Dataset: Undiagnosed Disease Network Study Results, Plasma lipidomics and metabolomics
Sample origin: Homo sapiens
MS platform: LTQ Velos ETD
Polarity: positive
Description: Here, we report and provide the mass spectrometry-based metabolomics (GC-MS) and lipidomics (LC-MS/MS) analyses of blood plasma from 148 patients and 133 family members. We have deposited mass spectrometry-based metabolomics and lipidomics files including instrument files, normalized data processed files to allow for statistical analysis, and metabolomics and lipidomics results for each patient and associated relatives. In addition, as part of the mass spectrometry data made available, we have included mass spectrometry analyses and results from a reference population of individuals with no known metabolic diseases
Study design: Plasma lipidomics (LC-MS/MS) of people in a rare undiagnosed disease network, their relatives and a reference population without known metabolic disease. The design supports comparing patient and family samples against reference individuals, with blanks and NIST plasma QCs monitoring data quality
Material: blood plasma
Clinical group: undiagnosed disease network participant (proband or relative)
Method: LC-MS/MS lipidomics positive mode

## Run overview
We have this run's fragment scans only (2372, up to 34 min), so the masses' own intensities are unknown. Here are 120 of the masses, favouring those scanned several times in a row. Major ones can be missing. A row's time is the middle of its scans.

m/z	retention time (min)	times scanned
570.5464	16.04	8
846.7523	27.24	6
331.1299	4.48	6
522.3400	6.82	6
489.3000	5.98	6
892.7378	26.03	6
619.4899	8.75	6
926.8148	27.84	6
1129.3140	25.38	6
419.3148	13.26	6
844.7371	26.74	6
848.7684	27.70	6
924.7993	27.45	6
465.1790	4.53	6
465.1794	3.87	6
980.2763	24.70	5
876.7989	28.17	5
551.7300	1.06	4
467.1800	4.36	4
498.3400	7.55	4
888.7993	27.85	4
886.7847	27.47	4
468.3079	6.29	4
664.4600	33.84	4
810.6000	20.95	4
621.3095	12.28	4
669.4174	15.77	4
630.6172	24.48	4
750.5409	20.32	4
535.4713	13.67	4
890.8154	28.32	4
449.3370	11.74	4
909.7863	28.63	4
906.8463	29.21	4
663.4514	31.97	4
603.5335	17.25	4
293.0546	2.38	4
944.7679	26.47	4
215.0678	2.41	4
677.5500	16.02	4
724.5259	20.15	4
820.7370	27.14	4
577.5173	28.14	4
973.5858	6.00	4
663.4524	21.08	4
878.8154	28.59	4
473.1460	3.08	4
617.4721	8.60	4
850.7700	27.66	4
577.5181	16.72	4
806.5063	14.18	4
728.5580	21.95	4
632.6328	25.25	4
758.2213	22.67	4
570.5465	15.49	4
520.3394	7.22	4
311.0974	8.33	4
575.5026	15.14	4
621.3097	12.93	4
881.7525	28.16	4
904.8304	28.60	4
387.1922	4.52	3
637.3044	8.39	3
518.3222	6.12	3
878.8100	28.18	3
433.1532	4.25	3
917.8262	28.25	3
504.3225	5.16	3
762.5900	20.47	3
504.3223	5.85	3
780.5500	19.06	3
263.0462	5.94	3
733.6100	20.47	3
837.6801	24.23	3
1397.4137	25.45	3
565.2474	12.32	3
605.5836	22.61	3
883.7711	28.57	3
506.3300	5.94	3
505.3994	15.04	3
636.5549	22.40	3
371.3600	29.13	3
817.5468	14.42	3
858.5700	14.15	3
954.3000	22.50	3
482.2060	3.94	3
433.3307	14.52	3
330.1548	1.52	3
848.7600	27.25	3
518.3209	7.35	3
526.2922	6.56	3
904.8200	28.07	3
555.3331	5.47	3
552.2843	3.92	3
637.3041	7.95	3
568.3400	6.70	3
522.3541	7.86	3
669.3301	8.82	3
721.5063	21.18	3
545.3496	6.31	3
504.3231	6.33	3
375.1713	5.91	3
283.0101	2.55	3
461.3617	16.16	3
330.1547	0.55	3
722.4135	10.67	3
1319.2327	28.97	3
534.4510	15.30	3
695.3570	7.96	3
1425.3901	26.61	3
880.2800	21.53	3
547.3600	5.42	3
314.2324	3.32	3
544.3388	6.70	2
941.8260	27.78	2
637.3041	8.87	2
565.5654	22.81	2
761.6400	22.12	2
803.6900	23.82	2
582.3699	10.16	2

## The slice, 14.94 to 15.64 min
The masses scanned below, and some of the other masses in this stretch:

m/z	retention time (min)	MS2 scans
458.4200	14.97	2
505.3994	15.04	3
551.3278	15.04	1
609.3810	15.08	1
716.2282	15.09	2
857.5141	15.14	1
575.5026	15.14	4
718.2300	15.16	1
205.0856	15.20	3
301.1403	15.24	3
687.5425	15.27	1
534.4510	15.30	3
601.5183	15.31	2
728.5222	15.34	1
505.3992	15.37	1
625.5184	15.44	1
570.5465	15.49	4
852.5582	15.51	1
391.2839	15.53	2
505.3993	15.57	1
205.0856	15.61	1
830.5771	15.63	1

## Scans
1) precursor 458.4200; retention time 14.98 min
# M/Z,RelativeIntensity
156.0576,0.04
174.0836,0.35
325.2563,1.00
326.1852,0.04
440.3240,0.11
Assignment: Composition C27H56NO4+; not identified further. A better scan would help confirm this. Some main peaks are unassigned, so the spectrum may be mixed.

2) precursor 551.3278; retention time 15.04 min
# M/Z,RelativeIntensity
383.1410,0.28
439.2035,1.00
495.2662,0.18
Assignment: Tentatively bis(2,4-ditert-butylphenyl) phenyl phosphate, CC(C)(C)c1ccc(OP(=O)(Oc2ccccc2)Oc2ccc(C(C)(C)C)cc2C(C)(C)C)c(C(C)(C)C)c1 (C34H47O4P, [M+H]+). Confidence 0.55. Likely class: Organic phosphoric acids and derivatives.
Assigned peaks:
495.2662 C30H40O4P+ (C4H8 lost)
439.2035 C26H32O4P+
383.1410 C22H24O4P+
Chance of each structure for C34H47O4P [M+H]+:
55% bis(2,4-ditert-butylphenyl) phenyl phosphate, CC(C)(C)c1ccc(OP(=O)(Oc2ccccc2)Oc2ccc(C(C)(C)C)cc2C(C)(C)C)c(C(C)(C)C)c1
45% something else

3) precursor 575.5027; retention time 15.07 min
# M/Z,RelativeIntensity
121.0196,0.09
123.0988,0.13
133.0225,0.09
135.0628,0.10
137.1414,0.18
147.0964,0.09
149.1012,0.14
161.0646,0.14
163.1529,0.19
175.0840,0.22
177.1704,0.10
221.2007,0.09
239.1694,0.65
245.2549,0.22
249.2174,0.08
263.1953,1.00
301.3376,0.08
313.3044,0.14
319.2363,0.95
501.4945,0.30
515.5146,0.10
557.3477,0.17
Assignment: Composition C37H67O4+; not identified further. A better scan would help confirm this. Some main peaks are unassigned, so the spectrum may be mixed.

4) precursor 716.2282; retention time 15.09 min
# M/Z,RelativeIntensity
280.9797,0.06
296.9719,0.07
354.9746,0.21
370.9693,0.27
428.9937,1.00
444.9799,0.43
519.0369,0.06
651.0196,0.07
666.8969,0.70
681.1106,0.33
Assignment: Likely siloxane background ion. A better scan would help confirm this. Confidence 0.93.

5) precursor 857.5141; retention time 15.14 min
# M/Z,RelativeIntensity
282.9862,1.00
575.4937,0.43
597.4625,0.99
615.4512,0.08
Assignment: Ion formula probably C43H79NaO13P+. A better scan would help confirm this. Confidence 0.75.
Assigned peaks:
615.4512 C36H65NaO4P+

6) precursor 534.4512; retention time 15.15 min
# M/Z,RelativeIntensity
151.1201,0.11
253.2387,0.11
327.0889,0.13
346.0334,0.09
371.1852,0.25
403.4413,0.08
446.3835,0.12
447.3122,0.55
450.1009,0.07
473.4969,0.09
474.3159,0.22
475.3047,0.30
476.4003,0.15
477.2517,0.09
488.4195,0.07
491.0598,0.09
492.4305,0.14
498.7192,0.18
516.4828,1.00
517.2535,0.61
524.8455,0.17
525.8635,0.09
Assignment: Ion formula probably C33H60NO4+. A better scan would help confirm this. Some main peaks are unassigned, so the spectrum may be mixed.

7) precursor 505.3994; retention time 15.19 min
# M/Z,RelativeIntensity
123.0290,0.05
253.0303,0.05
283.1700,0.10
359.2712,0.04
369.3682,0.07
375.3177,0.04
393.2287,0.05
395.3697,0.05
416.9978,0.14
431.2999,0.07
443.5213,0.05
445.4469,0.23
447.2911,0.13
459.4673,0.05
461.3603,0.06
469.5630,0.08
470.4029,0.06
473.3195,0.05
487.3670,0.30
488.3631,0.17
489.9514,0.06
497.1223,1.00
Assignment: Ion formula probably C30H53N2O4+. A better scan would help confirm this. Some main peaks are unassigned, so the spectrum may be mixed.

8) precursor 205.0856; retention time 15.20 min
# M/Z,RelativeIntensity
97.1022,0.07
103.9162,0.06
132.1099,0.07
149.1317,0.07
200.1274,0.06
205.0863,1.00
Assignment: Ion formula probably C12H13O3+.

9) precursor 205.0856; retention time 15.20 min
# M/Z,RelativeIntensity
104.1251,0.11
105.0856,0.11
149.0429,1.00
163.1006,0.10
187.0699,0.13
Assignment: Composition C12H13O3+; not identified further. A better scan would help confirm this. Some main peaks are unassigned, so the spectrum may be mixed.

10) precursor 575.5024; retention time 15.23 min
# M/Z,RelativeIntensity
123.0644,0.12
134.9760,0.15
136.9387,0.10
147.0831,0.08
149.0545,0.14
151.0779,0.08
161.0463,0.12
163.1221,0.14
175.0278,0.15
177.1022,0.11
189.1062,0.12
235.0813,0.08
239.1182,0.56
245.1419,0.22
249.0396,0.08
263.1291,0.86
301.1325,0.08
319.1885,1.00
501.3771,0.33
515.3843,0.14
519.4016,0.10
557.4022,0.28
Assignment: Composition C37H67O4+; not identified further. A better scan would help confirm this. Some main peaks are unassigned, so the spectrum may be mixed.

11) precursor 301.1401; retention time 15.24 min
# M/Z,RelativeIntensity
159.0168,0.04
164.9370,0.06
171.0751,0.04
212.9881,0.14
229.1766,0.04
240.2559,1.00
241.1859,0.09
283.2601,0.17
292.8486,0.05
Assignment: Composition C16H22NaO4+; not identified further. Another ion of the same compound would help confirm this.

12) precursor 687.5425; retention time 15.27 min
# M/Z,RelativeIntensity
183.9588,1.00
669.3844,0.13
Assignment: Composition C38H76N2O6P+; not identified further. A better scan would help confirm this. Some main peaks are unassigned, so the spectrum may be mixed.

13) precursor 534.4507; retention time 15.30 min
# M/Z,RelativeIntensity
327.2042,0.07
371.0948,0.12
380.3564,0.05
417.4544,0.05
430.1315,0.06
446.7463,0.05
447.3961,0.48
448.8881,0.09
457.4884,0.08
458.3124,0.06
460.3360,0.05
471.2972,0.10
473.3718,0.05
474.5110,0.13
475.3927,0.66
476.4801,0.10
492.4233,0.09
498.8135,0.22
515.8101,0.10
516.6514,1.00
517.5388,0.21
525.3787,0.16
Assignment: Ion formula probably C33H60NO4+. A better scan would help confirm this. Some main peaks are unassigned, so the spectrum may be mixed.

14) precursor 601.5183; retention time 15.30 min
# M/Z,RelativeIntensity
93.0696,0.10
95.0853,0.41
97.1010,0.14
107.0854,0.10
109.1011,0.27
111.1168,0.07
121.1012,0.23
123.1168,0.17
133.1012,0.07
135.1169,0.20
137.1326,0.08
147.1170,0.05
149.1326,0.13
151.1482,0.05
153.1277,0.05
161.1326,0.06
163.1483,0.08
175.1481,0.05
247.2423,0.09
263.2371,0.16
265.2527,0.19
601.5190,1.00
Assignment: Likely formula C39H70O5 ([M+H-H2O]+, ion C39H69O4+). Confidence 0.84.
Assigned peaks:
601.5190 precursor
265.2527 C18H33O+
263.2371 C18H31O+
247.2423 C18H31+
175.1481 C13H19+
163.1483 C12H19+
161.1326 C12H17+
153.1277 C10H17O+
151.1482 C11H19+
149.1326 C11H17+
147.1170 C11H15+
137.1326 C10H17+
135.1169 C10H15+
133.1012 C10H13+
123.1168 C9H15+
121.1012 C9H13+
111.1168 C8H15+
109.1011 C8H13+
107.0854 C8H11+
97.1010 C7H13+
95.0853 C7H11+
93.0696 C7H9+

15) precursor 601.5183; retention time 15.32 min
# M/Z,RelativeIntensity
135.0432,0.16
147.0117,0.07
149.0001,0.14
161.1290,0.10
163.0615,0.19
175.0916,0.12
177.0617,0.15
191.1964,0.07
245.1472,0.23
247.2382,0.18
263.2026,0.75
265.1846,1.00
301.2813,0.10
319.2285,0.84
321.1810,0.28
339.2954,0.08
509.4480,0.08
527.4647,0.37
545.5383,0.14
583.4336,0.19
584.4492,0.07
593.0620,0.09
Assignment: Ion formula probably C39H69O4+.

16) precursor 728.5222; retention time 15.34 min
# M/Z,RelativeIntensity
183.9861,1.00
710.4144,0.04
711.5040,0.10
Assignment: Ion formula probably C40H75NO8P+. A better scan would help confirm this.

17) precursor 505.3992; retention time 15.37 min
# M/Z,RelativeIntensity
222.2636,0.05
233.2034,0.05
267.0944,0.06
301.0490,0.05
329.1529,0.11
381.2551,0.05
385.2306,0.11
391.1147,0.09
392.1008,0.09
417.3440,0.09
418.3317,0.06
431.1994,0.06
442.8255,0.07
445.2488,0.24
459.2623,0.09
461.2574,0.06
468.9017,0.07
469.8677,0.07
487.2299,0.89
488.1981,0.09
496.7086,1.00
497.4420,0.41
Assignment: Ion formula probably C30H53N2O4+. A better scan would help confirm this. Some main peaks are unassigned, so the spectrum may be mixed.

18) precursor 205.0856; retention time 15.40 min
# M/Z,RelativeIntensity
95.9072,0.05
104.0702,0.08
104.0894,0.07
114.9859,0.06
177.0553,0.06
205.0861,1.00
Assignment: Ion formula probably C12H13O3+.

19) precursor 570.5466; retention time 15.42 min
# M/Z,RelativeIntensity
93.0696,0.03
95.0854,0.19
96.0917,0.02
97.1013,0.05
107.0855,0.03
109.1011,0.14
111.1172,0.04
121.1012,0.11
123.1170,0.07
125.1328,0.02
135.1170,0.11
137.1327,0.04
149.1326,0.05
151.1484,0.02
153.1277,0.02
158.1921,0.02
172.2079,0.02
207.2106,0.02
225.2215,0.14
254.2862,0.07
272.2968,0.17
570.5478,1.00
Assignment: Low-mass fragments fit 153.1277 C10H17O+, 151.1484 C11H19+, 149.1326 C11H17+, 137.1327 C10H17+, 135.1170 C10H15+, 125.1328 C9H17+, 123.1170 C9H15+, 121.1012 C9H13+, 111.1172 C8H15+, 109.1011 C8H13+, 107.0855 C8H11+, 97.1013 C7H13+, 95.0854 C7H11+, 93.0696 C7H9+.

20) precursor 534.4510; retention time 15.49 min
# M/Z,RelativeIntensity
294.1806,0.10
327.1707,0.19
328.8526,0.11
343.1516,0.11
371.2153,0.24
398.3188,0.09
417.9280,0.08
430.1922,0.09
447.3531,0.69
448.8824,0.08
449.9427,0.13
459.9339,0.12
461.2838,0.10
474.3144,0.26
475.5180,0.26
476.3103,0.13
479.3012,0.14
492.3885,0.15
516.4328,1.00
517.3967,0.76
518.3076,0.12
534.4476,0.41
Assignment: Ion formula probably C33H60NO4+. A better scan would help confirm this. Some main peaks are unassigned, so the spectrum may be mixed.

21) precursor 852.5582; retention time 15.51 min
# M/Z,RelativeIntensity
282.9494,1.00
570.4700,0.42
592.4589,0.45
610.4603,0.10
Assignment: Ion formula probably C43H83NO13P+. Confidence 0.85. Likely class: Glycerophospholipids. Another ion of the same compound would help confirm this.
Assigned peaks:
610.4603 C35H65NO5P+
592.4589 C35H62NO6+
282.9494 C6H4O11P+

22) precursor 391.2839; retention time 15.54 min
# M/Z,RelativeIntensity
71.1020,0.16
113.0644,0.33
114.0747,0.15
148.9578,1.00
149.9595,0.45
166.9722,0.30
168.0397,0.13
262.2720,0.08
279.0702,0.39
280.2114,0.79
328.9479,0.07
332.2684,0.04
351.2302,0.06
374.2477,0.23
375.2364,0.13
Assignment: Ion formula probably C24H39O4+. A better scan would help confirm this. Some main peaks are unassigned, so the spectrum may be mixed.

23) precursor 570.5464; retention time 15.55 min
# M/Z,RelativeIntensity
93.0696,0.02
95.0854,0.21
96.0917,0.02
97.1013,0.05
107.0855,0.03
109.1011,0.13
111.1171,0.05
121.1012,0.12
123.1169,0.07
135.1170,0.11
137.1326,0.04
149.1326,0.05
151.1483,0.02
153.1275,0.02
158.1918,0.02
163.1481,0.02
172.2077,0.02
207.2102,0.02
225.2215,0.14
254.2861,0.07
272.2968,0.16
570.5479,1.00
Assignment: Low-mass fragments fit 163.1481 C12H19+, 153.1275 C10H17O+, 151.1483 C11H19+, 149.1326 C11H17+, 137.1326 C10H17+, 135.1170 C10H15+, 123.1169 C9H15+, 121.1012 C9H13+, 111.1171 C8H15+, 109.1011 C8H13+, 107.0855 C8H11+, 97.1013 C7H13+, 95.0854 C7H11+, 93.0696 C7H9+.

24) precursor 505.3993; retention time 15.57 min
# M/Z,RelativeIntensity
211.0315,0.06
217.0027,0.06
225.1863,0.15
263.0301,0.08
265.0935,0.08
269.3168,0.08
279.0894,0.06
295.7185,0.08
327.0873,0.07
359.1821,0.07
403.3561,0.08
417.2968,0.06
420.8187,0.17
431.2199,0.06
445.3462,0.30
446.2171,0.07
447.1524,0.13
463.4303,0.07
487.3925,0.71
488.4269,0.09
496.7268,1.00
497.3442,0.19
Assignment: Ion formula probably C30H53N2O4+. A better scan would help confirm this.

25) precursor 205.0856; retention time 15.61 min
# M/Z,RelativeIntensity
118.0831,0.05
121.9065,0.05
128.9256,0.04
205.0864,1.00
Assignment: Ion formula probably C12H13O3+.

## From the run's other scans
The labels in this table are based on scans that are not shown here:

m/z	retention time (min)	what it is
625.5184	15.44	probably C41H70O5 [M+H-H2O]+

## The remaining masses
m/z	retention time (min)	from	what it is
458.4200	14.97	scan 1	probably C27H56NO4+ (the spectrum may be mixed)
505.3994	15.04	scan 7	tentatively C30H53N2O4+ (the spectrum may be mixed)
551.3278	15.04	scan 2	tentatively bis(2,4-ditert-butylphenyl) phenyl phosphate, C34H47O4P [M+H]+, usually a lab contaminant
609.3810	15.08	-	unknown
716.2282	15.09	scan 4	probably a siloxane background ion
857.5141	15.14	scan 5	tentatively C43H79NaO13P+
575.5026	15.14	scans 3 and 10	probably C37H67O4+ (the spectrum may be mixed)
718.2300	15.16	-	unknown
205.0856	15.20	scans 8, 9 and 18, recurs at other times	tentatively C12H13O3+ (perhaps background, or a peak's tail)
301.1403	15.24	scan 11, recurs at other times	probably C16H22NaO4+ (perhaps background, or a peak's tail)
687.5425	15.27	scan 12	probably C38H76N2O6P+ (the spectrum may be mixed)
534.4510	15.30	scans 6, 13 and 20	tentatively C33H60NO4+ (the spectrum may be mixed)
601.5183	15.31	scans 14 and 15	probably C39H70O5 [M+H-H2O]+
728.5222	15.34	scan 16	tentatively C40H75NO8P+
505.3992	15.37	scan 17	tentatively C30H53N2O4+ (the spectrum may be mixed)
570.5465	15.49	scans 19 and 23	unknown
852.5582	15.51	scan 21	tentatively C43H83NO13P+
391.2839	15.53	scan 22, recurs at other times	tentatively C24H39O4+ (the spectrum may be mixed) (perhaps background, or a peak's tail)
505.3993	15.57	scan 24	tentatively C30H53N2O4+
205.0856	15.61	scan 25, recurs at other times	tentatively C12H13O3+ (perhaps background, or a peak's tail)
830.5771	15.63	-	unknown